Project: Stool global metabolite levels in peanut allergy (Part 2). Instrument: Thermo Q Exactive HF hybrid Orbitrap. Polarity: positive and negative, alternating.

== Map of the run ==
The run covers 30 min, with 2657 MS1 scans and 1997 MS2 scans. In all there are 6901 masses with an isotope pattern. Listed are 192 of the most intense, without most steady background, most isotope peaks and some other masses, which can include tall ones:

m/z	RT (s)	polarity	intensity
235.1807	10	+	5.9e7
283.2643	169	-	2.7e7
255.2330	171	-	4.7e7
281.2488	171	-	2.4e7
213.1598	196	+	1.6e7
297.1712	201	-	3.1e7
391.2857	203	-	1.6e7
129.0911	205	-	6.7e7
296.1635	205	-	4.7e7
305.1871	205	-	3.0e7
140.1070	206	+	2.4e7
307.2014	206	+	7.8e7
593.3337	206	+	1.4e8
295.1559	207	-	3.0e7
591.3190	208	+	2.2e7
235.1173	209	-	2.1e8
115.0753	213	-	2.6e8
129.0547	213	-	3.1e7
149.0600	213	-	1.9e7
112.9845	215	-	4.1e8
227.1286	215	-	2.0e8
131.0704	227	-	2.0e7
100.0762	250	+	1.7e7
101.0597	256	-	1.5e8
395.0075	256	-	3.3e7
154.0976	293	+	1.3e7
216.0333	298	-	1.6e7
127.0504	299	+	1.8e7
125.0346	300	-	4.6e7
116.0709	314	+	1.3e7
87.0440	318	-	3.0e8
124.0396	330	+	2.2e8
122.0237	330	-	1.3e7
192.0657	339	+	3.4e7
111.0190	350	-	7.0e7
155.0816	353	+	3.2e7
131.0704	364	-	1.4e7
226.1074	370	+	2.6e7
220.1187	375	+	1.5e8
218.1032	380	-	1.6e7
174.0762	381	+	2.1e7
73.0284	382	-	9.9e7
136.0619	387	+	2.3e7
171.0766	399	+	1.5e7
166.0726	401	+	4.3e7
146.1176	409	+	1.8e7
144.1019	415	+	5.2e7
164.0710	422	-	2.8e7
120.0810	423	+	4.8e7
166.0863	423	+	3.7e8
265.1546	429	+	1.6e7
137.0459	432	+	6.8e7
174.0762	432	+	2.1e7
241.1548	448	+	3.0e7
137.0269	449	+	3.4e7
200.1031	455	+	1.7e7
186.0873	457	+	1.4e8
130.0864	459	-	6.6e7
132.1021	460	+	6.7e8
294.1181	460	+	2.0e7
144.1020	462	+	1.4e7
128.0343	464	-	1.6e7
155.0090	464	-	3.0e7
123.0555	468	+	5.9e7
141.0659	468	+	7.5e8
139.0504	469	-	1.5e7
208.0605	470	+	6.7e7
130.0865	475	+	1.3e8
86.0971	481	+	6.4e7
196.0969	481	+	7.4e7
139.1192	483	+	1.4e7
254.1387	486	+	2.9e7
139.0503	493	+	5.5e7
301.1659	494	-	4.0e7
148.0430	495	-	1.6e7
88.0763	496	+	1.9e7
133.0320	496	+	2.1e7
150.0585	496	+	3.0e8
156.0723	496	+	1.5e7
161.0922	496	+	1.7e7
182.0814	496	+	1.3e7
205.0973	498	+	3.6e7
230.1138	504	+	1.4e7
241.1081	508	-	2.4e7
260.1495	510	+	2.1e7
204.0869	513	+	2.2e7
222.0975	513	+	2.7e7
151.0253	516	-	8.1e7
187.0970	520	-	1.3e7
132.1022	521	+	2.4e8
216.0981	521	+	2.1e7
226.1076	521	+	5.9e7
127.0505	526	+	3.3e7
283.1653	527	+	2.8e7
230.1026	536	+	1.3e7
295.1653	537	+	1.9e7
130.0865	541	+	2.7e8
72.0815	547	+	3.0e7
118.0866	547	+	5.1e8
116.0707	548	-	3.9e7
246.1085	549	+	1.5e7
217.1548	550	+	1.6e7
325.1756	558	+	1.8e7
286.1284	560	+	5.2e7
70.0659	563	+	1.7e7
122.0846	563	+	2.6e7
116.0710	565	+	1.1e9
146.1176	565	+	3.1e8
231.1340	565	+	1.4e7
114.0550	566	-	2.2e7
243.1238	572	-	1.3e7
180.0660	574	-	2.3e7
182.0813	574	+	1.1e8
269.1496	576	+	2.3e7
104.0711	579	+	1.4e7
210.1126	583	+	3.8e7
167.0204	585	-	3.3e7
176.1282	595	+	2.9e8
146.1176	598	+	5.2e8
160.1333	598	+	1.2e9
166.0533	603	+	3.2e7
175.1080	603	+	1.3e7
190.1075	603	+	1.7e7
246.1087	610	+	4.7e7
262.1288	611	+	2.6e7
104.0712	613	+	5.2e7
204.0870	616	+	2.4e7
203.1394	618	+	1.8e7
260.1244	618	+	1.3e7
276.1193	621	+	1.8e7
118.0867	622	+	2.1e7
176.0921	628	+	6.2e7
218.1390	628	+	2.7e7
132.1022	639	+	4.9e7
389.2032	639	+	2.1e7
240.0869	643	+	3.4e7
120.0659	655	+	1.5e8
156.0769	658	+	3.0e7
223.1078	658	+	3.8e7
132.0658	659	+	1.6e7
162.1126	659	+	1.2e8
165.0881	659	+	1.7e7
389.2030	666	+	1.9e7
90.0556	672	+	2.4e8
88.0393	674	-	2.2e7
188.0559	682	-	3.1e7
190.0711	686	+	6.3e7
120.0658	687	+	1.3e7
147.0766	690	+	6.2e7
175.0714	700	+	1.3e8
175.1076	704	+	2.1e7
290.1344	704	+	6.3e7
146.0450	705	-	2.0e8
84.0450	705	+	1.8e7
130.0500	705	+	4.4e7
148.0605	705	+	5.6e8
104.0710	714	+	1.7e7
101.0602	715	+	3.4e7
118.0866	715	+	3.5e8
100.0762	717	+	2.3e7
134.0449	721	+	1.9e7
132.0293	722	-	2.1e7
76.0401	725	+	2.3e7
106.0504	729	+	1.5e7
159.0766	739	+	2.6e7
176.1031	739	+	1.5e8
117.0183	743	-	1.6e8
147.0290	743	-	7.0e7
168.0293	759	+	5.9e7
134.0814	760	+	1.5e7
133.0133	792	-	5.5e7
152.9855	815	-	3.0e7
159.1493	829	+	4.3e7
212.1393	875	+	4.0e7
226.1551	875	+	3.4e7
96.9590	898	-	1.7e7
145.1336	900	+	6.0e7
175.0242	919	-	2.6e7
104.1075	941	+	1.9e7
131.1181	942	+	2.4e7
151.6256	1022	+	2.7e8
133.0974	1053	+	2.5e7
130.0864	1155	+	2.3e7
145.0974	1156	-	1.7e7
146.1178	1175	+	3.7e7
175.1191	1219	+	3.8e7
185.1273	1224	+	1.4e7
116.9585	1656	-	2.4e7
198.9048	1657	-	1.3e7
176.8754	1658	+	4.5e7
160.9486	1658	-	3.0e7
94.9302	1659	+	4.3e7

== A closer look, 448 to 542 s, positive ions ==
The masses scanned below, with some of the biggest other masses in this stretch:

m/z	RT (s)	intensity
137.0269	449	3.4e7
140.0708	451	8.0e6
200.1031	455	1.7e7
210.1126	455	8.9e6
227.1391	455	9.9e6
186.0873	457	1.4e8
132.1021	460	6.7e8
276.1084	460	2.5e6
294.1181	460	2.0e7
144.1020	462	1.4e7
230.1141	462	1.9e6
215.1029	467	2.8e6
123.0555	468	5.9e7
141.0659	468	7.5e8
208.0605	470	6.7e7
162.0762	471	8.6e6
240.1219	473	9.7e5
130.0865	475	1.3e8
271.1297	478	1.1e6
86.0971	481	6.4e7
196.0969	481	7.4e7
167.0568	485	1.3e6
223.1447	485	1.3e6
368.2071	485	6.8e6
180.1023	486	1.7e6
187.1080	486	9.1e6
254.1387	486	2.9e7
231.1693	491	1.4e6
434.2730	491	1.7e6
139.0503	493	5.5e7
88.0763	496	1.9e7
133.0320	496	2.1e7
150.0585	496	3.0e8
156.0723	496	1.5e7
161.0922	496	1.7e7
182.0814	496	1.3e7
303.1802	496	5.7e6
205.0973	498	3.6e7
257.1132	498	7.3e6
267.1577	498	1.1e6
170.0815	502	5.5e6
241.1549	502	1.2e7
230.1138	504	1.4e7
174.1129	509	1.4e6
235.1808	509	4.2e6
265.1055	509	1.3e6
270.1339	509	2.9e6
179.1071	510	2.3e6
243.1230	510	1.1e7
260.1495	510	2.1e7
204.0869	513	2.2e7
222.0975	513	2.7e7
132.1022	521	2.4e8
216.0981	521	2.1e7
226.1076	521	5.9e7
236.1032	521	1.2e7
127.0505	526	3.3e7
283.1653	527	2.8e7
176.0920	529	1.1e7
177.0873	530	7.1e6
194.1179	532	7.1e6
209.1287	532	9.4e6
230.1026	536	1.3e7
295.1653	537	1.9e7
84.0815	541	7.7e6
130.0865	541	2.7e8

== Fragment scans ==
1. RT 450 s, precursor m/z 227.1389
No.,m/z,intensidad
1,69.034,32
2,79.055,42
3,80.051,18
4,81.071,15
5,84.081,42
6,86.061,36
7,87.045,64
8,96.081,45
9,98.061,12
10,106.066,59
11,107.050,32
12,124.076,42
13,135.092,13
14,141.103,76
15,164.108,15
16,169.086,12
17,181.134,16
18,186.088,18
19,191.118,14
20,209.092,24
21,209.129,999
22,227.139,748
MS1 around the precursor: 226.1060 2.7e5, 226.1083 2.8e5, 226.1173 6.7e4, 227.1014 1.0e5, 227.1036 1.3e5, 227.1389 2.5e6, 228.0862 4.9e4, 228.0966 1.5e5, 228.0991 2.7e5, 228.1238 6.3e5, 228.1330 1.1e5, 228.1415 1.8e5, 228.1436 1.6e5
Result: C11H19N2O3+; most likely C11H18N2O3 as [M+H]+. No structure assigned. Class: Carboxylic acids and derivatives.
Peaks: 79.055 = C6H7+ | 84.081 = C5H10N+ | 87.045 = C4H7O2+ | 96.081 = C6H10N+ | 106.066 = C7H8N+ | 124.076 = C7H10NO+ | 141.103 = C7H13N2O+ (C4H6O2 lost) | 209.129 = C11H17N2O2+ (H2O lost) | 227.139 = C11H19N2O3+ precursor

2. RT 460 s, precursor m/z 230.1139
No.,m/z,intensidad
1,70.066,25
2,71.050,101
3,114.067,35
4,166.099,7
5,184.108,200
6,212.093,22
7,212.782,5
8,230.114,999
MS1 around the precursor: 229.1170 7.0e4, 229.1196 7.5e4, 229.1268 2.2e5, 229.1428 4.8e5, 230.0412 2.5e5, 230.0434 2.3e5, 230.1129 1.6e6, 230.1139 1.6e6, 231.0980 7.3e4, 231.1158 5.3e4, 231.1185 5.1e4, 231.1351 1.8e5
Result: C9H16N3O4+; most likely C9H15N3O4 as [M+H]+. No structure assigned. Class: Carboxylic acids and derivatives.
Peaks: 70.066 = C4H8N+ | 71.050 = C4H7O+ | 114.067 = C4H8N3O+ | 184.108 = C8H14N3O2+ (CH2O2 lost) | 230.114 = C9H16N3O4+ precursor

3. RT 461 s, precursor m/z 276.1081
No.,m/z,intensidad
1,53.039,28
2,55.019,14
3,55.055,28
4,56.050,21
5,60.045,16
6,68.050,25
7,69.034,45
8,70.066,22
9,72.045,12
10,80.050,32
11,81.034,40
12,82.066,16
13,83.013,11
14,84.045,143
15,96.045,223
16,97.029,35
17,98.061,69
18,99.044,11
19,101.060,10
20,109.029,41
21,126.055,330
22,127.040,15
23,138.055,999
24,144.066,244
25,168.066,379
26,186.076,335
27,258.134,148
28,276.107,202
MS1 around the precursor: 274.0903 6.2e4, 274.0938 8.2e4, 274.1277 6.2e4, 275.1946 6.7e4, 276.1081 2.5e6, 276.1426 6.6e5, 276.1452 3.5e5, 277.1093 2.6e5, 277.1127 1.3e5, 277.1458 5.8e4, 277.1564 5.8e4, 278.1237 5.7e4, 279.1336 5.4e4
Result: The ion is C11H18NO7+. Class: Organooxygen compounds.
Peaks: 69.034 = C4H5O+ | 81.034 = C5H5O+ | 84.045 = C4H6NO+ | 96.045 = C5H6NO+ | 98.061 = C5H8NO+ | 109.029 = C6H5O2+ | 126.055 = C6H8NO2+ | 138.055 = C7H8NO2+ | 144.066 = C6H10NO3+ | 168.066 = C8H10NO3+ | 186.076 = C8H12NO4+ (C3H6O3 lost) | 276.107 = C11H18NO7+ precursor

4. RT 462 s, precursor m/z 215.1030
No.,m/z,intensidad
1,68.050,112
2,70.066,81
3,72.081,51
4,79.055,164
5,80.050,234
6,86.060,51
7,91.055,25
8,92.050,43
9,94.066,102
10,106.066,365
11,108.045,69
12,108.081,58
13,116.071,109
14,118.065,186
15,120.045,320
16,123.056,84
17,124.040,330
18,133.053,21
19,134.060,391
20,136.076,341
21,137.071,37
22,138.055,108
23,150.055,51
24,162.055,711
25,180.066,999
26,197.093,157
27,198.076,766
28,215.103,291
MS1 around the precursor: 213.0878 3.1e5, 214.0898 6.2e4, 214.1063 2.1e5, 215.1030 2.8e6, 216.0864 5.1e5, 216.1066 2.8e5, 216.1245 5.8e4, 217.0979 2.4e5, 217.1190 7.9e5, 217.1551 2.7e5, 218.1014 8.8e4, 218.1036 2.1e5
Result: The ion is C9H15N2O4+.
Peaks: 68.050 = C4H6N+ | 70.066 = C4H8N+ | 72.081 = C4H10N+ | 79.055 = C6H7+ | 80.050 = C5H6N+ | 86.060 = C4H8NO+ | 92.050 = C6H6N+ | 94.066 = C6H8N+ | 106.066 = C7H8N+ | 108.045 = C6H6NO+ | 108.081 = C7H10N+ | 116.071 = C5H10NO2+ (C4H5NO2 lost) | 118.065 = C8H8N+ | 120.045 = C7H6NO+ | 123.056 = C6H7N2O+ (C3H8O3 lost) | 124.040 = C6H6NO2+ (C3H9NO2 lost) | 134.060 = C8H8NO+ | 136.076 = C8H10NO+ (CH5NO3 lost) | 138.055 = C7H8NO2+ (C2H7NO2 lost) | 150.055 = C8H8NO2+ | 162.055 = C9H8NO2+ (2 H2O + NH3 lost) | 180.066 = C9H10NO3+ (H2O + NH3 lost) | 197.093 = C9H13N2O3+ (H2O lost) | 198.076 = C9H12NO4+ (NH3 lost) | 215.103 = C9H15N2O4+ precursor

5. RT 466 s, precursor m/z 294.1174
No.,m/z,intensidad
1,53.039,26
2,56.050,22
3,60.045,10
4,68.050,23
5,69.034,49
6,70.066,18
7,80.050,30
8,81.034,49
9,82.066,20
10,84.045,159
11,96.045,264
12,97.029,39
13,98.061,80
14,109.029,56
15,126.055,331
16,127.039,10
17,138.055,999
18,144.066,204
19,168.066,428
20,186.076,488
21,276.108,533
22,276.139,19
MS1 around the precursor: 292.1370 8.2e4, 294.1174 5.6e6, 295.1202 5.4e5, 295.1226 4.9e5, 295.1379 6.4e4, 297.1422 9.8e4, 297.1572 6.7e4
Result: [M+H]+, C11H19NO8, N(C(C)=O)C1C(O)OC(CO)C(O)C1OC(C)C(=O)O, N-Acetylmuramic Acid [level 2]. (Organic oxygen compounds / Organooxygen compounds).
Peaks: 60.045 = C2H6NO+ | 80.050 = C5H6N+ | 81.034 = C5H5O+ | 84.045 = C4H6NO+ | 96.045 = C5H6NO+ | 97.029 = C5H5O2+ | 98.061 = C5H8NO+ | 109.029 = C6H5O2+ | 126.055 = C6H8NO2+ | 127.039 = C6H7O3+ | 138.055 = C7H8NO2+ | 144.066 = C6H10NO3+ | 168.066 = C8H10NO3+ | 186.076 = C8H12NO4+ | 276.108 = C11H18NO7+ (H2O lost)

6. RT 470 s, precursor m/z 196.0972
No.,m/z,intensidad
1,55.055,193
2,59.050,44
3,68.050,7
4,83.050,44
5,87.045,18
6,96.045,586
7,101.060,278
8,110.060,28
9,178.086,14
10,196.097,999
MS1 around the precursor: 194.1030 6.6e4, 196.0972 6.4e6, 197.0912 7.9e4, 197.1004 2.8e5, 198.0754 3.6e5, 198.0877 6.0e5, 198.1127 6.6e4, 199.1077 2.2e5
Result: The ion is C10H14NO3+.
Possible structures for C10H13NO3 [M+H]+ (probability): 14% 5-(4-oxo-1-pyridinyl)pentanoic acid, O=C(O)CCCCn1ccc(=O)cc1 | 3% O=C([O-])CCCC[n+]1cccc(O)c1 (in silico) | 83% something else
Peaks: 55.055 = C4H7+ | 59.050 = C3H7O+ | 83.050 = C5H7O+ | 96.045 = C5H6NO+ | 101.060 = C5H9O2+ (C5H5NO lost) | 110.060 = C6H8NO+ (C4H6O2 lost) | 196.097 = C10H14NO3+ precursor

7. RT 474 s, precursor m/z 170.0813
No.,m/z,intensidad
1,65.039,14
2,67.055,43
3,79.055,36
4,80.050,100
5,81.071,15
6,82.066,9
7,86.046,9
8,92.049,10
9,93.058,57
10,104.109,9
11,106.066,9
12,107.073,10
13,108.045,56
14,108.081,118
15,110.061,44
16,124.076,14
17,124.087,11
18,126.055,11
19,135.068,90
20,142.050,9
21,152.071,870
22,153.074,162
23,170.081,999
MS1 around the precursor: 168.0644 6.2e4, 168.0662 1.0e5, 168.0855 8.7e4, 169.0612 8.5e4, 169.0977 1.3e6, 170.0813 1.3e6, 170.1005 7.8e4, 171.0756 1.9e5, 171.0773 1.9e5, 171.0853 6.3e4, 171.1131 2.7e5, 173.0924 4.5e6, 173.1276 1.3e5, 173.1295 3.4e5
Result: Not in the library, but it fragments like 5-acetyl-2,6-dimethyl-2,3-dihydro-1H-pyridin-4-one (CC(=O)C1=C(C)NC(C)CC1=O) offset by +1.9793 = +O -CH2. That gives C8H11NO3 ([M+H]+). Treat the relationship as a lead only.
Peaks: 79.055 = C6H7+ (C2H5NO3 lost) | 80.050 = C5H6N+ (C3H6O3 lost) | 81.071 = C6H9+ (C2H3NO3 lost) | 82.066 = C5H8N+ (C3H4O3 lost) | 92.049 = C6H6N+ (C2H6O3 lost) | 106.066 = C7H8N+ (CH2O2 + H2O lost) | 108.045 = C6H6NO+ (C2H6O2 lost) | 108.081 = C7H10N+ (CH2O3 lost) | 110.061 = C6H8NO+ (C2H4O2 lost) | 124.076 = C7H10NO+ (CH2O2 lost) | 135.068 = C8H9NO+• | 152.071 = C8H10NO2+ (H2O lost) | 170.081 = C8H12NO3+ precursor

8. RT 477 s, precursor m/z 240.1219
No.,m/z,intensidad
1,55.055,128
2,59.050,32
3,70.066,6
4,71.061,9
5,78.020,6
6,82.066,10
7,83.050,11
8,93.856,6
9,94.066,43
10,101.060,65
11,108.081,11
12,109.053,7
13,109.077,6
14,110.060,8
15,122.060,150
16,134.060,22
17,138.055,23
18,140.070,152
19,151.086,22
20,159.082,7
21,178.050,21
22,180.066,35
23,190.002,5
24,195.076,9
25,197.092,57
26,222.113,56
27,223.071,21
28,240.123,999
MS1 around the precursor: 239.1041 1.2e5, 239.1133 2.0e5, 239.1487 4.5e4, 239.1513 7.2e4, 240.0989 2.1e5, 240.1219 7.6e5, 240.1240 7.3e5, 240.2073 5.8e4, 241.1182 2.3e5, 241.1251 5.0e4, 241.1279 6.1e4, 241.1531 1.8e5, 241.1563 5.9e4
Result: Fragments with one fitting formula: 122.060 C7H8NO+, 108.081 C7H10N+, 101.060 C5H9O2+, 94.066 C6H8N+, 83.050 C5H7O+, 82.066 C5H8N+, 71.061 C3H7N2+, 59.050 C3H7O+, 55.055 C4H7+. The spectrum may be mixed.

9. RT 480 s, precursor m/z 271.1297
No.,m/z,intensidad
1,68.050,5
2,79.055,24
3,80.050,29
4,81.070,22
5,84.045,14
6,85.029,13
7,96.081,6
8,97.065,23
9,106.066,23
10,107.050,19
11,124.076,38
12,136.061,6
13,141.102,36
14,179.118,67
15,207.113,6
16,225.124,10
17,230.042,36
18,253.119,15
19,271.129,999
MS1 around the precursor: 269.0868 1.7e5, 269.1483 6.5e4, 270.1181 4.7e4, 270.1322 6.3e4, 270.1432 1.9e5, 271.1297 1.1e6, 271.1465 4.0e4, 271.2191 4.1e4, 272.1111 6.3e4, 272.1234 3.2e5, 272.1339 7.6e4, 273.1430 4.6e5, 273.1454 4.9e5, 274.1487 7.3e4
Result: Ion formula probably C12H19N2O5+.
Possible structures for C12H18N2O5 [M+H]+ (probability): 10% O=C(O)CCC(NC(=O)C1CC2CCC1N2)C(=O)O | 7% COC(=O)CC(NC(=O)C1CC2CCC1N2)C(=O)O | 83% something else
Peaks: 68.050 = C4H6N+ | 79.055 = C6H7+ | 80.050 = C5H6N+ | 81.070 = C6H9+ | 84.045 = C4H6NO+ | 85.029 = C4H5O2+ | 96.081 = C6H10N+ | 97.065 = C6H9O+ | 106.066 = C7H8N+ | 107.050 = C7H7O+ | 124.076 = C7H10NO+ | 136.061 = C4H10NO4+ | 141.102 = C7H13N2O+ | 179.118 = C10H15N2O+ (C2H4O4 lost) | 207.113 = C11H15N2O2+ (CH2O2 + H2O lost) | 225.124 = C11H17N2O3+ (CH2O2 lost) | 253.119 = C12H17N2O4+ (H2O lost) | 271.129 = C12H19N2O5+ precursor

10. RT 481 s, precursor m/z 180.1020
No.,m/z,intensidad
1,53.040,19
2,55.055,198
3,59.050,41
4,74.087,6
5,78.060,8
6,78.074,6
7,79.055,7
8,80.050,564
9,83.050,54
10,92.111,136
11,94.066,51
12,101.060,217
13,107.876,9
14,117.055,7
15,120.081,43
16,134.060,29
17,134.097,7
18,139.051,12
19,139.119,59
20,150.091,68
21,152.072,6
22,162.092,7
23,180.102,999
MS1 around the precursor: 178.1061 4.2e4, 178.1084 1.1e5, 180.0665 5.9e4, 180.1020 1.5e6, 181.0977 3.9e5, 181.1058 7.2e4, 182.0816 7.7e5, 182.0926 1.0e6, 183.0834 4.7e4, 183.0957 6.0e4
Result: The ion is C10H14NO2+.
Peaks: 55.055 = C4H7+ | 59.050 = C3H7O+ | 80.050 = C5H6N+ | 83.050 = C5H7O+ (C5H7NO lost) | 94.066 = C6H8N+ (C4H6O2 lost) | 101.060 = C5H9O2+ (C5H5N lost) | 120.081 = C8H10N+ (C2H4O2 lost) | 134.060 = C8H8NO+ (C2H6O lost) | 150.091 = C9H12NO+ (CH2O lost) | 180.102 = C10H14NO2+ precursor

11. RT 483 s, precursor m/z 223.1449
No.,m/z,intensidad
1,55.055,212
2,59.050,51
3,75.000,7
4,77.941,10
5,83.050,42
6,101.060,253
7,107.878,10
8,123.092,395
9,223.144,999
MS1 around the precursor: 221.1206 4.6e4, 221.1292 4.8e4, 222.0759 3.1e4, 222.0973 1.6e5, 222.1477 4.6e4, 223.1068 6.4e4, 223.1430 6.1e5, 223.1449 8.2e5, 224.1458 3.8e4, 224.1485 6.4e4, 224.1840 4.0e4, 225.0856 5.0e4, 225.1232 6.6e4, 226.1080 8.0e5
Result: Ion formula probably C12H19N2O2+.
Peaks: 55.055 = C4H7+ | 59.050 = C3H7O+ | 83.050 = C5H7O+ | 101.060 = C5H9O2+ | 123.092 = C7H11N2+ | 223.144 = C12H19N2O2+ precursor

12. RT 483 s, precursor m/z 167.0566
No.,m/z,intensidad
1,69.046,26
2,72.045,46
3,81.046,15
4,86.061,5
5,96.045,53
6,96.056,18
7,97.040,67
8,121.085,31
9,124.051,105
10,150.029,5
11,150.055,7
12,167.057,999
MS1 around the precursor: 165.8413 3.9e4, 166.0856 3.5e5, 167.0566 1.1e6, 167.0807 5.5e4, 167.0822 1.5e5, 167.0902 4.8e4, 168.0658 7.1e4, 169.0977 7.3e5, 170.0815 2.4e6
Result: C6H7N4O2+; most likely C6H6N4O2 as [M+H]+. No structure assigned.
Possible structures for C6H6N4O2 [M+H]+ (probability): 5% 3-Methylxanthine, Cn1c(=O)[nH]c(=O)c2[nH]cnc21 | 4% 7-methyl-3,9-dihydropurine-2,8-dione, Cn1c(=O)[nH]c2[nH]c(=O)ncc21 | 3% 7-methylxanthine, Cn1cnc2nc(O)nc(O)c21 | 88% something else
Peaks: 69.046 = C3H5N2+ (C3H2N2O2 lost) | 72.045 = C3H6NO+ (C3HN3O lost) | 81.046 = C4H5N2+ (C2H2N2O2 lost) | 96.045 = C5H6NO+ (CHN3O lost) | 96.056 = C4H6N3+ (C2HNO2 lost) | 97.040 = C4H5N2O+ (C2H2N2O lost) | 124.051 = C5H6N3O+ (HNCO lost) | 150.029 = C6H4N3O2+ (NH3 lost) | 167.057 = C6H7N4O2+ precursor

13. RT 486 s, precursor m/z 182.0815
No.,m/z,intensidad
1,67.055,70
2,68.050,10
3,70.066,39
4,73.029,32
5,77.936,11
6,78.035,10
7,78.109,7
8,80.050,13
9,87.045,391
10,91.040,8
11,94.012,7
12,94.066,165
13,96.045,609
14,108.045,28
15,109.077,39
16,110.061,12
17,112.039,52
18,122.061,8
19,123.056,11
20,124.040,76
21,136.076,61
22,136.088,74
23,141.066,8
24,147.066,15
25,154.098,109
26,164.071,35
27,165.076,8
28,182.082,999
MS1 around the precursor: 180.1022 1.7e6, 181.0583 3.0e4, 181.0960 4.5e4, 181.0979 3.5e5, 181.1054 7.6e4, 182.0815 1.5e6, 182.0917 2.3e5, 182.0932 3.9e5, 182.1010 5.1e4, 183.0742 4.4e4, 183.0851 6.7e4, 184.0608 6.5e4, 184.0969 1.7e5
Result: The ion is C9H12NO3+.
Possible structures for C9H11NO3 [M+H]+ (probability): 11% 4-(2-Formyl-1H-pyrrol-1-yl)butanoic acid, O=Cc1cccn1CCCC(=O)O | 5% Tyrosine, NC(Cc1ccc(O)cc1)C(=O)O | 84% something else
Peaks: 67.055 = C5H7+ | 70.066 = C4H8N+ | 73.029 = C3H5O2+ | 87.045 = C4H7O2+ (C5H5NO lost) | 94.066 = C6H8N+ (C3H4O3 lost) | 96.045 = C5H6NO+ (C4H6O2 lost) | 108.045 = C6H6NO+ (C3H6O2 lost) | 112.039 = C5H6NO2+ (C4H6O lost) | 124.040 = C6H6NO2+ (C3H6O lost) | 136.076 = C8H10NO+ (CH2O2 lost) | 164.071 = C9H10NO2+ (H2O lost) | 182.082 = C9H12NO3+ precursor

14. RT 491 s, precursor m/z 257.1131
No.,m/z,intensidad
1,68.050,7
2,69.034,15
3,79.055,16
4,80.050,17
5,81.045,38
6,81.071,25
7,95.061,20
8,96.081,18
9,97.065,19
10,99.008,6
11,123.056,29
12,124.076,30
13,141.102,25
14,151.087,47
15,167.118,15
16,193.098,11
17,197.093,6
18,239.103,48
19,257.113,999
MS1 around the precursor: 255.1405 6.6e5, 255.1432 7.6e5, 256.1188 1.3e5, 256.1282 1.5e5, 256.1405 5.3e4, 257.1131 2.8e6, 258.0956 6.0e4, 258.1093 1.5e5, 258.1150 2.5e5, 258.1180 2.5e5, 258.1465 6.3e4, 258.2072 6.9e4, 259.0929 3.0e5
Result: Ion formula probably C11H17N2O5+.
Peaks: 68.050 = C4H6N+ | 69.034 = C4H5O+ | 79.055 = C6H7+ | 80.050 = C5H6N+ | 81.045 = C4H5N2+ | 81.071 = C6H9+ | 95.061 = C5H7N2+ | 96.081 = C6H10N+ | 97.065 = C6H9O+ | 99.008 = C4H3O3+ | 123.056 = C6H7N2O+ | 124.076 = C7H10NO+ | 141.102 = C7H13N2O+ | 151.087 = C8H11N2O+ | 167.118 = C9H15N2O+ (C2H2O4 lost) | 193.098 = C10H13N2O2+ (CH2O2 + H2O lost) | 197.093 = C9H13N2O3+ (C2H4O2 lost) | 239.103 = C11H15N2O4+ (H2O lost) | 257.113 = C11H17N2O5+ precursor

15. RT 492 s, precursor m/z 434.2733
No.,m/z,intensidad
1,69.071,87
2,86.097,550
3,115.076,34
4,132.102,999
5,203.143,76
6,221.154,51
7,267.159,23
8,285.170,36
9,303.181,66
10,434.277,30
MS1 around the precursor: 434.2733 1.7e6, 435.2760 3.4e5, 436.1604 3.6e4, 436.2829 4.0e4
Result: Fragments with one fitting formula: 132.102 C6H14NO2+, 86.097 C5H12N+, 69.071 C5H9+. Often a marker: 86.097 (leucine or isoleucine immonium); isomers are possible. Candidate ion formulas, none certain: C21H40NO8+, score 0.24.

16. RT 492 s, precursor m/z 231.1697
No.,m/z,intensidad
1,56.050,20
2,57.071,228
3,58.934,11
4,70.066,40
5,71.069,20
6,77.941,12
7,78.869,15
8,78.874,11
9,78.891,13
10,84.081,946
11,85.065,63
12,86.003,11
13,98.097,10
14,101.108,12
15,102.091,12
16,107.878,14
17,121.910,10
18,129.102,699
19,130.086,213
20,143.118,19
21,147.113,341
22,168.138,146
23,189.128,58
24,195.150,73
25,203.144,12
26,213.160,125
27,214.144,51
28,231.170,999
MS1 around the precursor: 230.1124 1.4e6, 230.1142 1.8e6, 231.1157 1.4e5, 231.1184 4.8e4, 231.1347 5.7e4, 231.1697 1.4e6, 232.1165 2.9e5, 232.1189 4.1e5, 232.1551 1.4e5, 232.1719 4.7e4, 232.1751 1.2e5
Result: C11H23N2O3+; most likely C11H22N2O3 as [M+H]+. No structure assigned. Class: Carboxylic acids and derivatives.
Possible structures for C11H22N2O3 [M+H]+ (probability): 12% 6-amino-2-(3-methylbutanoylamino)hexanoic acid, CC(C)CC(=O)NC(CCCCN)C(=O)O | 12% Lys-C5:0, CCCCC(=O)NC(CCCCN)C(=O)O (in silico) | 3% 2-amino-6-(pentanoylamino)hexanoic acid, CCCCC(=O)NCCCCC(N)C(=O)O (in silico) | 73% something else
Peaks: 57.071 = C4H9+ | 70.066 = C4H8N+ | 84.081 = C5H10N+ | 85.065 = C5H9O+ | 129.102 = C6H13N2O+ | 130.086 = C6H12NO2+ | 147.113 = C6H15N2O2+ (C5H8O lost) | 168.138 = C10H18NO+ (CH5NO2 lost) | 195.150 = C11H19N2O+ (2 H2O lost) | 213.160 = C11H21N2O2+ (H2O lost) | 214.144 = C11H20NO3+ (NH3 lost) | 231.170 = C11H23N2O3+ precursor

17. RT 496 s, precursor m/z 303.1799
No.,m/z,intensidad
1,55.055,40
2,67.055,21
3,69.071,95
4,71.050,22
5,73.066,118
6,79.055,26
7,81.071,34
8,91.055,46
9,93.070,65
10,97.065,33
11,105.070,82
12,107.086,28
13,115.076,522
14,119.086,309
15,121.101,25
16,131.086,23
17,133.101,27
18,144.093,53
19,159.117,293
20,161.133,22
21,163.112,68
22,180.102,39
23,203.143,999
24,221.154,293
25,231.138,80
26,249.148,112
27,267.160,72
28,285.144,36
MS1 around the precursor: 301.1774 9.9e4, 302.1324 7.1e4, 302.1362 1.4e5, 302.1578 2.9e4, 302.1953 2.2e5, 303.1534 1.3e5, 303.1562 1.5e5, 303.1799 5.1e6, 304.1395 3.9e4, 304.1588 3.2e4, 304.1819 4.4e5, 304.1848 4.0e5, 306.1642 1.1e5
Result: C15H27O6+; most likely C15H26O6 as [M+H]+. No structure assigned.
Peaks: 69.071 = C5H9+ | 73.066 = C4H9O+ | 91.055 = C7H7+ | 93.070 = C7H9+ | 105.070 = C8H9+ | 115.076 = C6H11O2+ | 119.086 = C9H11+ | 159.117 = C12H15+ | 163.112 = C11H15O+ | 203.143 = C14H19O+ | 221.154 = C14H21O2+ | 231.138 = C15H19O2+ | 249.148 = C15H21O3+ (3 H2O lost) | 267.160 = C15H23O4+ (2 H2O lost)

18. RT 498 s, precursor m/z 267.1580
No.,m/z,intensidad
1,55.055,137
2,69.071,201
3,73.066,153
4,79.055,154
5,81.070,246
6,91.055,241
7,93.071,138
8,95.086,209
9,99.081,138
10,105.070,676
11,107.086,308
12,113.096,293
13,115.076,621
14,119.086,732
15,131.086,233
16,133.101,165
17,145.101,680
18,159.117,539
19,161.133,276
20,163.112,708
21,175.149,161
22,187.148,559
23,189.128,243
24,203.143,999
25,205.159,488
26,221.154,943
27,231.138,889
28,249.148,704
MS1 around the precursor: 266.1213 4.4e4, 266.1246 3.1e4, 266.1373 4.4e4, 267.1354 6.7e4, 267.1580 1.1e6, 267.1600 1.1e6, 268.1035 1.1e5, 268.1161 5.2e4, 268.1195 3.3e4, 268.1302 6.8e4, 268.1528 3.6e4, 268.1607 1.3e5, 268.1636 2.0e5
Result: Losses from the precursor: H2O to 249.148, CH2O2 to 221.154, CH2O2 + H2O to 203.143. Fragments with one fitting formula: 161.133 C12H17+, 159.117 C12H15+, 145.101 C11H13+, 133.101 C10H13+, 131.086 C10H11+, 119.086 C9H11+, 115.076 C6H11O2+, 113.096 C7H13O+, 107.086 C8H11+, 105.070 C8H9+, 99.081 C6H11O+, 95.086 C7H11+, 93.071 C7H9+, 91.055 C7H7+, 81.070 C6H9+, 73.066 C4H9O+, 69.071 C5H9+. Often a marker: 91.055 (benzyl or tropylium); isomers are possible. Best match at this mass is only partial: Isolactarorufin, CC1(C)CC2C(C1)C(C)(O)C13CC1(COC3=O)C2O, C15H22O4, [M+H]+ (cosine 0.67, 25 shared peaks). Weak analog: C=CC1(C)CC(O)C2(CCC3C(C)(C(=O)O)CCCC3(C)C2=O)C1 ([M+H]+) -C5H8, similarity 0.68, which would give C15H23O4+. The spectrum may be mixed.

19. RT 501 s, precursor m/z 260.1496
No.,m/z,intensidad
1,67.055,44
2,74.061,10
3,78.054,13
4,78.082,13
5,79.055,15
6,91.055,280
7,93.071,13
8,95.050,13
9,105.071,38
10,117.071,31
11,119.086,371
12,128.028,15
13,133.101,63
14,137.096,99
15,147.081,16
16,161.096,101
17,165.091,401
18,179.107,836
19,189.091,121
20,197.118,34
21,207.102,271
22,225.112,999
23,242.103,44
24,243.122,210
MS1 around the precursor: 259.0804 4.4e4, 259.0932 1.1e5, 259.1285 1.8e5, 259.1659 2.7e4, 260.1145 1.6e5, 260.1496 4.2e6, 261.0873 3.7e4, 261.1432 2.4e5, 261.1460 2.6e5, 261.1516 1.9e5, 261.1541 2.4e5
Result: The ion is C12H22NO5+.
Peaks: 67.055 = C5H7+ | 91.055 = C7H7+ | 119.086 = C9H11+ | 133.101 = C10H13+ | 137.096 = C9H13O+ | 161.096 = C11H13O+ | 165.091 = C10H13O2+ | 179.107 = C11H15O2+ | 189.091 = C12H13O2+ | 207.102 = C12H15O3+ (2 H2O + NH3 lost) | 225.112 = C12H17O4+ (H2O + NH3 lost) | 243.122 = C12H19O5+ (NH3 lost)

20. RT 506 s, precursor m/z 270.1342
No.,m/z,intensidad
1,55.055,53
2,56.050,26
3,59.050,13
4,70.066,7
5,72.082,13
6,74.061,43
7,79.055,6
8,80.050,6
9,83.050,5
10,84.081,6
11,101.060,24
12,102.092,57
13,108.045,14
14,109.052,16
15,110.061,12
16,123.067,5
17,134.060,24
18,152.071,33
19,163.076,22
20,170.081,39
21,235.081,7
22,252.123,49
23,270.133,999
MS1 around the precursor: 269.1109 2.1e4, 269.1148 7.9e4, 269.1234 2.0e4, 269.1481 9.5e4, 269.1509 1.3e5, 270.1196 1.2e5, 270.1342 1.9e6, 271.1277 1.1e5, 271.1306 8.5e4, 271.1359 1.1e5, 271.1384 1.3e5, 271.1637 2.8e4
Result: Losses from the precursor: H2O to 252.123. Fragments with one fitting formula: 152.071 C8H10NO2+, 110.061 C6H8NO+, 108.045 C6H6NO+, 102.092 C5H12NO+, 101.060 C5H9O2+, 84.081 C5H10N+, 83.050 C5H7O+, 80.050 C5H6N+, 79.055 C6H7+, 74.061 C3H8NO+, 72.082 C4H10N+, 59.050 C3H7O+, 56.050 C3H6N+.

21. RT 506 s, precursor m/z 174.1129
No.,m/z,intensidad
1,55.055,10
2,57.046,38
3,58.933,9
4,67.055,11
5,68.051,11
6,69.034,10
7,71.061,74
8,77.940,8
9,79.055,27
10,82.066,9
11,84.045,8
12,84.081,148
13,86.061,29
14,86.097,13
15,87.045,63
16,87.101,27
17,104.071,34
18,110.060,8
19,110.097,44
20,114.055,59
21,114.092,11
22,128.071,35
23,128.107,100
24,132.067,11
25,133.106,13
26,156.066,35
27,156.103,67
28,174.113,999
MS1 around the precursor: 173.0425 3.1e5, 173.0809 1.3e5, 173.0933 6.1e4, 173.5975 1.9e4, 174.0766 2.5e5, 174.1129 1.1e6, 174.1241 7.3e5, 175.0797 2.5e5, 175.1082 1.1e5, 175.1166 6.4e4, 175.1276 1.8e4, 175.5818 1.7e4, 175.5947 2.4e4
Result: C8H16NO3+; most likely C8H15NO3 as [M+H]+. No structure assigned.
Peaks: 55.055 = C4H7+ | 67.055 = C5H7+ | 69.034 = C4H5O+ | 79.055 = C6H7+ | 82.066 = C5H8N+ (C3H8O3 lost) | 84.045 = C4H6NO+ (C4H10O2 lost) | 84.081 = C5H10N+ (C3H6O3 lost) | 86.061 = C4H8NO+ (C4H8O2 lost) | 86.097 = C5H12N+ (C3H4O3 lost) | 87.045 = C4H7O2+ (C4H9NO lost) | 104.071 = C4H10NO2+ (C4H6O lost) | 110.060 = C6H8NO+ | 110.097 = C7H12N+ (CH2O2 + H2O lost) | 114.055 = C5H8NO2+ (C3H8O lost) | 114.092 = C6H12NO+ (C2H4O2 lost) | 128.071 = C6H10NO2+ (C2H6O lost) | 128.107 = C7H14NO+ (CH2O2 lost) | 156.103 = C8H14NO2+ (H2O lost) | 174.113 = C8H16NO3+ precursor

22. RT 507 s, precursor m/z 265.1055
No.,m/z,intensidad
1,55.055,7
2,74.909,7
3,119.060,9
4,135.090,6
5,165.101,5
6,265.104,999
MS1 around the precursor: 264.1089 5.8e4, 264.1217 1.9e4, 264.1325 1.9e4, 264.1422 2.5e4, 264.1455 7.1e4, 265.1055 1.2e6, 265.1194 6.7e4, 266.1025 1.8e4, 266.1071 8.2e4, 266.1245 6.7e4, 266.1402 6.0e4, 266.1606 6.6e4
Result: Elutes with scan 19, and the two masses fit one molecule, C12H18O5, as [M+NH4]+ there and [M+Na]+ here. That would make the ion C12H18NaO5+.

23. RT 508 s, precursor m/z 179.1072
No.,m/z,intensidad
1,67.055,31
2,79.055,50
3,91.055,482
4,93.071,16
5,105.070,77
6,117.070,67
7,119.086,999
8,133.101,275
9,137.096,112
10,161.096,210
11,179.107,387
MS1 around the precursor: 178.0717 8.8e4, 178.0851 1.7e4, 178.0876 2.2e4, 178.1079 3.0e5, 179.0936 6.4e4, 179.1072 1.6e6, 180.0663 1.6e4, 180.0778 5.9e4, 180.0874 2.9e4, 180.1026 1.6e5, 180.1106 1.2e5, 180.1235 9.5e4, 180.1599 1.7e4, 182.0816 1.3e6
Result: Appears at about the same time as scan 19, whose fragments include this mass, so it may be a piece broken off in the ion source. Going by this scan only: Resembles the [M+H-H2O]+ spectrum of 3-hydroxy-4,6-nonadienoic acid (CCC=CC=CC(O)CC(=O)O, m/z 153.0910); the precursor differs by +C2H2. Ion formula C11H15O2+. Suggests C2H2 more (two carbons and a double bond). The scaffold is a hypothesis.
Peaks: 67.055 = C5H7+ | 79.055 = C6H7+ | 91.055 = C7H7+ (C4H8O2 lost) | 93.071 = C7H9+ (C4H6O2 lost) | 105.070 = C8H9+ (C3H6O2 lost) | 117.070 = C9H9+ (C2H6O2 lost) | 119.086 = C9H11+ (C2H4O2 lost) | 133.101 = C10H13+ (CH2O2 lost) | 137.096 = C9H13O+ (C2H2O lost) | 161.096 = C11H13O+ (H2O lost) | 179.107 = C11H15O2+ precursor

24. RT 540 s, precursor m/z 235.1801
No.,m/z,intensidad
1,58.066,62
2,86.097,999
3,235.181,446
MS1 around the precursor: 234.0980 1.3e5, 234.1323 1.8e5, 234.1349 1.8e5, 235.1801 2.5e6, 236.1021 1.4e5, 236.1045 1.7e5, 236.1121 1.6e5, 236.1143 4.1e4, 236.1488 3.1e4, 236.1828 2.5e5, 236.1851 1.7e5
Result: C14H23N2O+; most likely C14H22N2O as [M+H]+. No structure assigned.
Peaks: 58.066 = C3H8N+ | 86.097 = C5H12N+ | 235.181 = C14H23N2O+ precursor

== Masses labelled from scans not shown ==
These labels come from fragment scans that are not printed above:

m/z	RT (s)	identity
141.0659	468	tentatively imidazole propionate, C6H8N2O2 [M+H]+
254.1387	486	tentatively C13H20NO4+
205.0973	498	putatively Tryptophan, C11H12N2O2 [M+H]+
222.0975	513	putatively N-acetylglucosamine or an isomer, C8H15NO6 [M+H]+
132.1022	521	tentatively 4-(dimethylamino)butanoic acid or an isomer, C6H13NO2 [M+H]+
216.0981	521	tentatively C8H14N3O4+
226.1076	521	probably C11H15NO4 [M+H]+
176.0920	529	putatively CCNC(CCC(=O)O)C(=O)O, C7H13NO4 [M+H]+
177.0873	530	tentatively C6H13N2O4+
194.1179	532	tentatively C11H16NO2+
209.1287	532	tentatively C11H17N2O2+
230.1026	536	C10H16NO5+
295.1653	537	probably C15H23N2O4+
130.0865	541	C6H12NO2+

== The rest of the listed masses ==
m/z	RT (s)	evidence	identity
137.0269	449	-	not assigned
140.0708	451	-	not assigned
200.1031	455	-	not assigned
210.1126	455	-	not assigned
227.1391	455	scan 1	probably C11H18N2O3 [M+H]+
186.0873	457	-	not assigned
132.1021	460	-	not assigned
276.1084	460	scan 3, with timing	probably [M+H-H2O]+ of the molecule that gives 294.1181 (putatively N-Acetylmuramic Acid)
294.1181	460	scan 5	putatively N-Acetylmuramic Acid, C11H19NO8 [M+H]+
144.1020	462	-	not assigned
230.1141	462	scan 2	probably C9H15N3O4 [M+H]+
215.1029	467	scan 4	C9H15N2O4+
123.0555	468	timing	probably [M+H-H2O]+ of the molecule that gives 141.0659 (tentatively imidazole propionate)
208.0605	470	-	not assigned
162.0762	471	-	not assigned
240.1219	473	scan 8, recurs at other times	not assigned (perhaps background, or a peak's tail)
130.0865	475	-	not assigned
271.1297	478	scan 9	tentatively C12H19N2O5+
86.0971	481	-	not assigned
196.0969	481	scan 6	C10H14NO3+
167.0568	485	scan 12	probably C6H6N4O2 [M+H]+
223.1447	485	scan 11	tentatively C12H19N2O2+
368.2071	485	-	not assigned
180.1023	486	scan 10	C10H14NO2+
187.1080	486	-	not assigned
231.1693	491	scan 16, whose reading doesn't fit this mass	not assigned
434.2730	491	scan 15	not assigned
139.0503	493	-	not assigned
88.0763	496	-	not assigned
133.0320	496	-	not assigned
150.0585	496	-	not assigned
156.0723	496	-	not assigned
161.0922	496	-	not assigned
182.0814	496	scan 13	C9H12NO3+
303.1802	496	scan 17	probably C15H26O6 [M+H]+
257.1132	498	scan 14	tentatively C11H17N2O5+
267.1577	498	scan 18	not assigned
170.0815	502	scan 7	probably C8H11NO3 [M+H]+
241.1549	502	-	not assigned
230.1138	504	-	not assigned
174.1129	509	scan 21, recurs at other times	probably C8H15NO3 [M+H]+ (perhaps background, or a peak's tail)
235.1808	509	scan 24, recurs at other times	probably C14H22N2O [M+H]+ (perhaps background, or a peak's tail)
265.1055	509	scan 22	probably C12H18NaO5+, which with 243.1230 and 260.1495 fits [M+Na]+ of C12H18O5
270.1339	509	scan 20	not assigned
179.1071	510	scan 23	C11H15O2+
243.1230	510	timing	probably [M+H]+ of the molecule that gives 265.1055 (C12H18O5)
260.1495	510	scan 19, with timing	probably [M+NH4]+ of the molecule that gives 265.1055 (C12H18O5)
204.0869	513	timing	probably [M+H-H2O]+ of the molecule that gives 222.0975 (putatively N-acetylglucosamine or an isomer)
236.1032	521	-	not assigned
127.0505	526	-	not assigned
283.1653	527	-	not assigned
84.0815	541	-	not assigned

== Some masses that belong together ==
- At 460 s, 2 masses probably come from one molecule, putatively N-Acetylmuramic Acid (C11H19NO8): 294.1181 [M+H]+ and 276.1084 [M+H-H2O]+.
- At 468 s, 2 masses probably come from one molecule, tentatively imidazole propionate (C6H8N2O2): 141.0659 [M+H]+ and 123.0555 [M+H-H2O]+.
- At 509 s, 3 masses probably come from one molecule, C12H18O5: 265.1055 [M+Na]+, 243.1230 [M+H]+ and 260.1495 [M+NH4]+.
- At 513 s, 2 masses probably come from one molecule, putatively N-acetylglucosamine or an isomer (C8H15NO6): 222.0975 [M+H]+ and 204.0869 [M+H-H2O]+.